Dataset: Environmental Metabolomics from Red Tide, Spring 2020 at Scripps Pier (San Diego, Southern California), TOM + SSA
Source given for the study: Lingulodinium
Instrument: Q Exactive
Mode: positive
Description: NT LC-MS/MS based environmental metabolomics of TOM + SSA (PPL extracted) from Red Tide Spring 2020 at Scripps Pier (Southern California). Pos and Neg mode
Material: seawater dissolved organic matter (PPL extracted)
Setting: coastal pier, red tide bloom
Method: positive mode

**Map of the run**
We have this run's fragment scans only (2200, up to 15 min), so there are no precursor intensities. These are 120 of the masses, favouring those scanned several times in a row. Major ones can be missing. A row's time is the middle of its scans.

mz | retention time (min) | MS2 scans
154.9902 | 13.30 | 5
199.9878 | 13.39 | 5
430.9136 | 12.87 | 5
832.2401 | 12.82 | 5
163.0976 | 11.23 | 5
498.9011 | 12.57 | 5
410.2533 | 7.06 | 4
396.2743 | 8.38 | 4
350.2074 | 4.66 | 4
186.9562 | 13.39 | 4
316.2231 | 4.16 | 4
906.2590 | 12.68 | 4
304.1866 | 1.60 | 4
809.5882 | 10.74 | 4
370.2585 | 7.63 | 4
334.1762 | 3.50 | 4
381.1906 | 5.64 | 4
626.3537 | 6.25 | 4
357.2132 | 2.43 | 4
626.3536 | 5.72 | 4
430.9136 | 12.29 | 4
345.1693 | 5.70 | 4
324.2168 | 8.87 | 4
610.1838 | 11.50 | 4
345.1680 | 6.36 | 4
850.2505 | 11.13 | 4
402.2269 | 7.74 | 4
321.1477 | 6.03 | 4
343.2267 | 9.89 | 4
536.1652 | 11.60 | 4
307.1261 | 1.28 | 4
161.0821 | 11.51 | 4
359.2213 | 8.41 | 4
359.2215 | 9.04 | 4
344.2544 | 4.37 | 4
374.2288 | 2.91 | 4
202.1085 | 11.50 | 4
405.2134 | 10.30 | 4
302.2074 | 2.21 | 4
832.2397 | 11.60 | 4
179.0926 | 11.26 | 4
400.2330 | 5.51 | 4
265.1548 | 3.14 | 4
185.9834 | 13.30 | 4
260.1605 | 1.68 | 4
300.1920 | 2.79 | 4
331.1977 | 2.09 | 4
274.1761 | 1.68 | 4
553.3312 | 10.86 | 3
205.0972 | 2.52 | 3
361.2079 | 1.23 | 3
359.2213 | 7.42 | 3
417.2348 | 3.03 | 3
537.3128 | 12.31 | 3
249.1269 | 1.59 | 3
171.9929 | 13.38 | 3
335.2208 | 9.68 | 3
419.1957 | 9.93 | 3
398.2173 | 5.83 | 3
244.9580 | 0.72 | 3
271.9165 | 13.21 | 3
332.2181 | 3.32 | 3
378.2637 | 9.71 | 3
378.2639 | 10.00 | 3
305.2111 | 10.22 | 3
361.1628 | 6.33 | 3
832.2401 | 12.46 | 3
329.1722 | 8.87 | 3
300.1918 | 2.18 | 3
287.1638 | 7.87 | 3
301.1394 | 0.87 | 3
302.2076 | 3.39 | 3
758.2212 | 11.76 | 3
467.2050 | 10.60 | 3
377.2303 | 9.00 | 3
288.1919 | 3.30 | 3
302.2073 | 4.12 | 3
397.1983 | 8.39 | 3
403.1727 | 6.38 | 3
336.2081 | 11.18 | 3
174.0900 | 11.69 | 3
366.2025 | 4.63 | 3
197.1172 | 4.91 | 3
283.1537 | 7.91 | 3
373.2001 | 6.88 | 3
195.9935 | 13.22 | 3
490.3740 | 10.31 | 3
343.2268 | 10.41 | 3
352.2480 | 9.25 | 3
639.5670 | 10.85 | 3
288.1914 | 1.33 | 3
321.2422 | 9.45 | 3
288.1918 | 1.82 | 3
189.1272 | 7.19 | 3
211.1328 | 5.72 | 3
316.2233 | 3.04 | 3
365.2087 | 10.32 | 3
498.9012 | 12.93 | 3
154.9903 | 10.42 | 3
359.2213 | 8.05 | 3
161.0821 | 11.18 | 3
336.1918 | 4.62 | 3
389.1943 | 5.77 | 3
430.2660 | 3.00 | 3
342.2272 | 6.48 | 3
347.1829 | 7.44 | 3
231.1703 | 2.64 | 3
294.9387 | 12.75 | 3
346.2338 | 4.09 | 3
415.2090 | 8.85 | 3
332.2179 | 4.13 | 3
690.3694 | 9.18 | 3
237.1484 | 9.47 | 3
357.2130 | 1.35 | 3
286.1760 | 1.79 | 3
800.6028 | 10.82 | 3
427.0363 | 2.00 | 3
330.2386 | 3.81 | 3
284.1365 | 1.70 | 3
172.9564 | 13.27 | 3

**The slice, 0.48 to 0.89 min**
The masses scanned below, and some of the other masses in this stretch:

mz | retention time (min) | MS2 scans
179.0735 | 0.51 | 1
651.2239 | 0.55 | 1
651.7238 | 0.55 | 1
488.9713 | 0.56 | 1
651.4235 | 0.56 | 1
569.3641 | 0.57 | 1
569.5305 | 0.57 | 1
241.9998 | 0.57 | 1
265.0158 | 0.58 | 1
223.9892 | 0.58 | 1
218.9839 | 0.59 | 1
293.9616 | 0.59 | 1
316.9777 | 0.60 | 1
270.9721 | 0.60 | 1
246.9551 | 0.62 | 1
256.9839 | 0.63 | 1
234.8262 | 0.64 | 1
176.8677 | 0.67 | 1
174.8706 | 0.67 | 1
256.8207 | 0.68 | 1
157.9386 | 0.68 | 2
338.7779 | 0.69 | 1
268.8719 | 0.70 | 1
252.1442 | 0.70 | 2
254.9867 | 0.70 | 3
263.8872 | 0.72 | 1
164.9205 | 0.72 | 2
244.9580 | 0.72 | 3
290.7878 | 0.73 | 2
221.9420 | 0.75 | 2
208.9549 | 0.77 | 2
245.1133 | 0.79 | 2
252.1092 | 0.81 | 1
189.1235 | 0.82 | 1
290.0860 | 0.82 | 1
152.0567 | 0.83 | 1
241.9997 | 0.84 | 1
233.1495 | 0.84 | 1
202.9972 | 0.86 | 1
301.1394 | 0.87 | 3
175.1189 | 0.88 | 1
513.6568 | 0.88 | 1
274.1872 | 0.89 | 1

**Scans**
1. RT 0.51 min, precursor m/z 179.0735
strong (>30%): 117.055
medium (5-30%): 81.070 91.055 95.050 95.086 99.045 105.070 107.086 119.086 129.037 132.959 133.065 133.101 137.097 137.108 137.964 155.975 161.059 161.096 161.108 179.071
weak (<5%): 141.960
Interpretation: The ion is C7H15O3S+.
Assigned peaks:
81.070 C6H9+
91.055 C7H7+
95.050 C6H7O+
95.086 C7H11+
99.045 C5H7O2+
117.055 C5H9O3+ loss of C2H6S
129.037 C6H9OS+

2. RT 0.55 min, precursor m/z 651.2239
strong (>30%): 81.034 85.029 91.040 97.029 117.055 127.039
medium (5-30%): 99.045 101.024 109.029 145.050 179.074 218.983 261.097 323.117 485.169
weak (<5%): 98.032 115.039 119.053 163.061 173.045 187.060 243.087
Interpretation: Low-mass fragments fit 145.050 C6H9O4+, 127.039 C6H7O3+, 117.055 C5H9O3+, 109.029 C6H5O2+, 101.024 C4H5O3+, 99.045 C5H7O2+, 97.029 C5H5O2+, 91.040 C3H7O3+.

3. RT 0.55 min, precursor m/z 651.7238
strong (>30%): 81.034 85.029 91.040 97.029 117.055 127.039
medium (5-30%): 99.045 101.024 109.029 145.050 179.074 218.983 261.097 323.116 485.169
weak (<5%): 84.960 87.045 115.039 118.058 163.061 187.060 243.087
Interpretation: Low-mass fragments fit 145.050 C6H9O4+, 127.039 C6H7O3+, 117.055 C5H9O3+, 109.029 C6H5O2+, 101.024 C4H5O3+, 99.045 C5H7O2+, 97.029 C5H5O2+, 91.040 C3H7O3+.

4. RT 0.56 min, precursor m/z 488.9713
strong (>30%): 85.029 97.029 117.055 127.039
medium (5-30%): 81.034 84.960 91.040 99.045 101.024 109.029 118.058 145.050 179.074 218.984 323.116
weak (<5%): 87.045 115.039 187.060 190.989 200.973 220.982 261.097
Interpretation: Low-mass fragments fit 145.050 C6H9O4+, 127.039 C6H7O3+, 117.055 C5H9O3+, 109.029 C6H5O2+, 101.024 C4H5O3+, 99.045 C5H7O2+, 97.029 C5H5O2+, 91.040 C3H7O3+.

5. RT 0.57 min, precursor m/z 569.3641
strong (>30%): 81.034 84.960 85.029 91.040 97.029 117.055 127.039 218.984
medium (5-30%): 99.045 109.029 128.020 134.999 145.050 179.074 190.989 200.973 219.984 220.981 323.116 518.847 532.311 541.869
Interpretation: Low-mass fragments fit 145.050 C6H9O4+, 127.039 C6H7O3+, 117.055 C5H9O3+, 109.029 C6H5O2+, 99.045 C5H7O2+, 97.029 C5H5O2+, 91.040 C3H7O3+.

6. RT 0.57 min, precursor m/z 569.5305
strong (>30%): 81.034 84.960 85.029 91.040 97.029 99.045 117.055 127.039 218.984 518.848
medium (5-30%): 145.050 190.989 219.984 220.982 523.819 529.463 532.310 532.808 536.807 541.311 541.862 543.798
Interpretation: Low-mass fragments fit 145.050 C6H9O4+, 127.039 C6H7O3+, 117.055 C5H9O3+, 99.045 C5H7O2+, 97.029 C5H5O2+, 91.040 C3H7O3+.

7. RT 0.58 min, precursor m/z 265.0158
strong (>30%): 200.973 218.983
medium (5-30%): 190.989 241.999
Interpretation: Likely metal adduct ion.

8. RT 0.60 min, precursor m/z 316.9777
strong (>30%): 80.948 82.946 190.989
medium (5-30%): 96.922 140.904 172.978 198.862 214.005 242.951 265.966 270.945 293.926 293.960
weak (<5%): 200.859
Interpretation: Likely inorganic or metal-containing ion.

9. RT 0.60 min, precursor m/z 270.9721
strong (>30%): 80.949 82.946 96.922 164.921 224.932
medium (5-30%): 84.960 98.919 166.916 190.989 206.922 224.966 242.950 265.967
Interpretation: Likely inorganic or metal-containing ion.

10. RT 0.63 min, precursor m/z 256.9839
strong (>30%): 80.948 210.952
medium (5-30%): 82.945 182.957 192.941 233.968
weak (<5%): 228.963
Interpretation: Likely inorganic or metal-containing ion.

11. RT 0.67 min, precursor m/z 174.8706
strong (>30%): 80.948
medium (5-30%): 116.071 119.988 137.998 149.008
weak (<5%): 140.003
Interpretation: Likely inorganic or metal-containing ion.

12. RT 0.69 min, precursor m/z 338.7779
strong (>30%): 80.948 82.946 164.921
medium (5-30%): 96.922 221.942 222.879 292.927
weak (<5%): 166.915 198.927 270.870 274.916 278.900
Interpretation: Likely inorganic or metal-containing ion.

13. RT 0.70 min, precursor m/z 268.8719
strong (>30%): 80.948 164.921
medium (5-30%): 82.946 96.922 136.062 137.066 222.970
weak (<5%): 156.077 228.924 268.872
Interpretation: Likely inorganic or metal-containing ion.

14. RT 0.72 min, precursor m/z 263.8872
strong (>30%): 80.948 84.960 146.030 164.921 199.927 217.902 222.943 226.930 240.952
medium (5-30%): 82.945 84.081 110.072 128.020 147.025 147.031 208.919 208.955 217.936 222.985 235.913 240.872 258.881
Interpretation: Likely inorganic or metal-containing ion.

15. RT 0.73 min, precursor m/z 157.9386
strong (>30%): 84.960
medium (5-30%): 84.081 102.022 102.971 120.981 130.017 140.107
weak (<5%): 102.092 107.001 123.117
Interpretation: Likely inorganic or metal-containing ion.

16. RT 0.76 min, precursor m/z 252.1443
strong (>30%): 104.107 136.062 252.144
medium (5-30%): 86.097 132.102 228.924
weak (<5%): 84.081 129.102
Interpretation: Ion C10H22NO6+, likely [M]+ of C10H22NO6; structure open. This scan alone may not settle the call.
Possible structures for C10H22NO6 [M]+ (probability):
C[N+](C)(C)CCOC(=O)C(O)C(O)C(O)CO (in silico) 14%
other 86%
Assigned peaks:
84.081 C5H10N+
86.097 C5H12N+
104.107 C5H14NO+
132.102 C6H14NO2+
252.144 C10H22NO6+ precursor

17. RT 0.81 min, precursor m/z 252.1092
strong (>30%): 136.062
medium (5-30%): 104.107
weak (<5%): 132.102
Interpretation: Tentatively Deoxyadenosine, Nc1ncnc2c1ncn2C1CC(O)C(CO)O1 (C10H13N5O3, [M+H]+).
Possible structures for C10H13N5O3 [M+H]+ (probability):
Deoxyadenosine, Nc1ncnc2c1ncn2C1CC(O)C(CO)O1 54%
5'-deoxyadenosine, CC1OC(n2cnc3c(N)ncnc32)C(O)C1O 5%
other 41%
Assigned peaks:
136.062 C5H6N5+

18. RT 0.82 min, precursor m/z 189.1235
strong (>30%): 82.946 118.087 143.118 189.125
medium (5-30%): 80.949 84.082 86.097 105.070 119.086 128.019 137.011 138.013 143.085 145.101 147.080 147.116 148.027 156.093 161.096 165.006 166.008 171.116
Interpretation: Mass differences fit CH2O2 to 143.118. Low-mass fragments fit 143.118 C7H15N2O+, 118.087 C5H12NO2+, 86.097 C5H12N+.

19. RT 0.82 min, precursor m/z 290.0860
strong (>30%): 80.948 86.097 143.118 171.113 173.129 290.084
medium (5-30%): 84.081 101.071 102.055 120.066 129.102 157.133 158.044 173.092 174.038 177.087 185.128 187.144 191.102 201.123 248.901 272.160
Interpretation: Mass differences fit C5H8O4 to 158.044. Low-mass fragments fit 120.066 C4H10NO3+, 102.055 C4H8NO2+, 101.071 C4H9N2O+, 86.097 C5H12N+, 84.081 C5H10N+. Often a marker: 86.097 (leucine or isoleucine immonium); isomers are possible.

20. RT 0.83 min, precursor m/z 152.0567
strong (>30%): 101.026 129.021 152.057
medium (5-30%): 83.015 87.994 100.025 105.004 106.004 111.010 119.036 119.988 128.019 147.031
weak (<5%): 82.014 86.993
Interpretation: The ion is C5H6N5O+. Some main peaks are unassigned, so the spectrum may be mixed.

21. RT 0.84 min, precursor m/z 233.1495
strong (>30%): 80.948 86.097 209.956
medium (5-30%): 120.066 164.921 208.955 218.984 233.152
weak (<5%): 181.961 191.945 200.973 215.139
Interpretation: Ion C10H21N2O4+, likely [M+H]+ of C10H20N2O4; structure open. Some main peaks are unassigned, so the spectrum may be mixed.

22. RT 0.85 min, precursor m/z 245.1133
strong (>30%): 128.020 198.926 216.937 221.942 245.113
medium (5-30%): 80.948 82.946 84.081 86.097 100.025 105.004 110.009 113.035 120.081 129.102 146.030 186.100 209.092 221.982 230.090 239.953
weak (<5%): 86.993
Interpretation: Likely palythine, COC1C(=N)CC(O)(CO)CC1=NCC(=O)O (C10H16N2O5, [M+H]+). Some main peaks are unassigned, so the spectrum may be mixed.

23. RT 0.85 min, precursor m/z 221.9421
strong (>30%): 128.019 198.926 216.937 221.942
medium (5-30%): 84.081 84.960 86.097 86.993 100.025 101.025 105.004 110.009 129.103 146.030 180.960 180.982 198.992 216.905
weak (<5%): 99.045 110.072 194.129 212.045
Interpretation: Likely metal adduct ion.

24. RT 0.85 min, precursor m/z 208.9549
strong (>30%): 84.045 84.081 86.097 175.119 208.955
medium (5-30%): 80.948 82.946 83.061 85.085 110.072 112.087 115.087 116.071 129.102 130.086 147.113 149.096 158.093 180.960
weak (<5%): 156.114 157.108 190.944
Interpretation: Likely inorganic or metal-containing ion. This scan alone may not settle the call.

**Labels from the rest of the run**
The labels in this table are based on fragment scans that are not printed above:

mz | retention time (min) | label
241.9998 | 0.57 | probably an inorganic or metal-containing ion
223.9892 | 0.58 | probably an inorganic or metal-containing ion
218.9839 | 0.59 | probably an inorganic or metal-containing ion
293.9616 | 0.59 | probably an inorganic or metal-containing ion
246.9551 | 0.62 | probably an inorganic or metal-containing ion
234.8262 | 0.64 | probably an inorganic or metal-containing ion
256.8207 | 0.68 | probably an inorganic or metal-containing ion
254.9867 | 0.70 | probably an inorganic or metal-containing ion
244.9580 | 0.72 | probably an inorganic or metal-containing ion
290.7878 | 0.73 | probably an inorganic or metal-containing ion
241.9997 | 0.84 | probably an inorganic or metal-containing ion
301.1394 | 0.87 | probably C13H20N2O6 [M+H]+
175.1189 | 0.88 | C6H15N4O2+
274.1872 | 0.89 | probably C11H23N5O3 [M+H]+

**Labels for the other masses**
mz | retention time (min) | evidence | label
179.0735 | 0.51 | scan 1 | C7H15O3S+
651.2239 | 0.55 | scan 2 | not assigned
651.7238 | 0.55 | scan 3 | not assigned
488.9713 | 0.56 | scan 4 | not assigned
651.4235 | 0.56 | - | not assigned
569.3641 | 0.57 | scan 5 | not assigned
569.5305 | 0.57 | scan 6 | not assigned
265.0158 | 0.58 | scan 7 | probably a metal adduct ion
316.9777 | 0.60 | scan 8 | probably an inorganic or metal-containing ion
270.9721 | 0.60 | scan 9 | probably an inorganic or metal-containing ion
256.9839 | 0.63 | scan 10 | probably an inorganic or metal-containing ion
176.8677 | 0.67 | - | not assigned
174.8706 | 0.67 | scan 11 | probably an inorganic or metal-containing ion
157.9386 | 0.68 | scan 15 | probably an inorganic or metal-containing ion
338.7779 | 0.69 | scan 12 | probably an inorganic or metal-containing ion
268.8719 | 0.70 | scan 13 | probably an inorganic or metal-containing ion
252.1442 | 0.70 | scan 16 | probably C10H22NO6 [M]+
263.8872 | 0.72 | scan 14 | probably an inorganic or metal-containing ion
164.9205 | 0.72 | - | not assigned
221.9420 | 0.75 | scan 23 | probably a metal adduct ion
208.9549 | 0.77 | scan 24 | probably an inorganic or metal-containing ion
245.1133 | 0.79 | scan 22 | likely palythine, C10H16N2O5 [M+H]+ (the spectrum may be mixed)
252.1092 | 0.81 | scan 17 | tentatively Deoxyadenosine, C10H13N5O3 [M+H]+
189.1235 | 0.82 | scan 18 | not assigned
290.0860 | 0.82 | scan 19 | not assigned
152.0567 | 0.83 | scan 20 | probably C5H6N5O+ (the spectrum may be mixed)
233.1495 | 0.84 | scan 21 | probably C10H20N2O4 [M+H]+ (the spectrum may be mixed)
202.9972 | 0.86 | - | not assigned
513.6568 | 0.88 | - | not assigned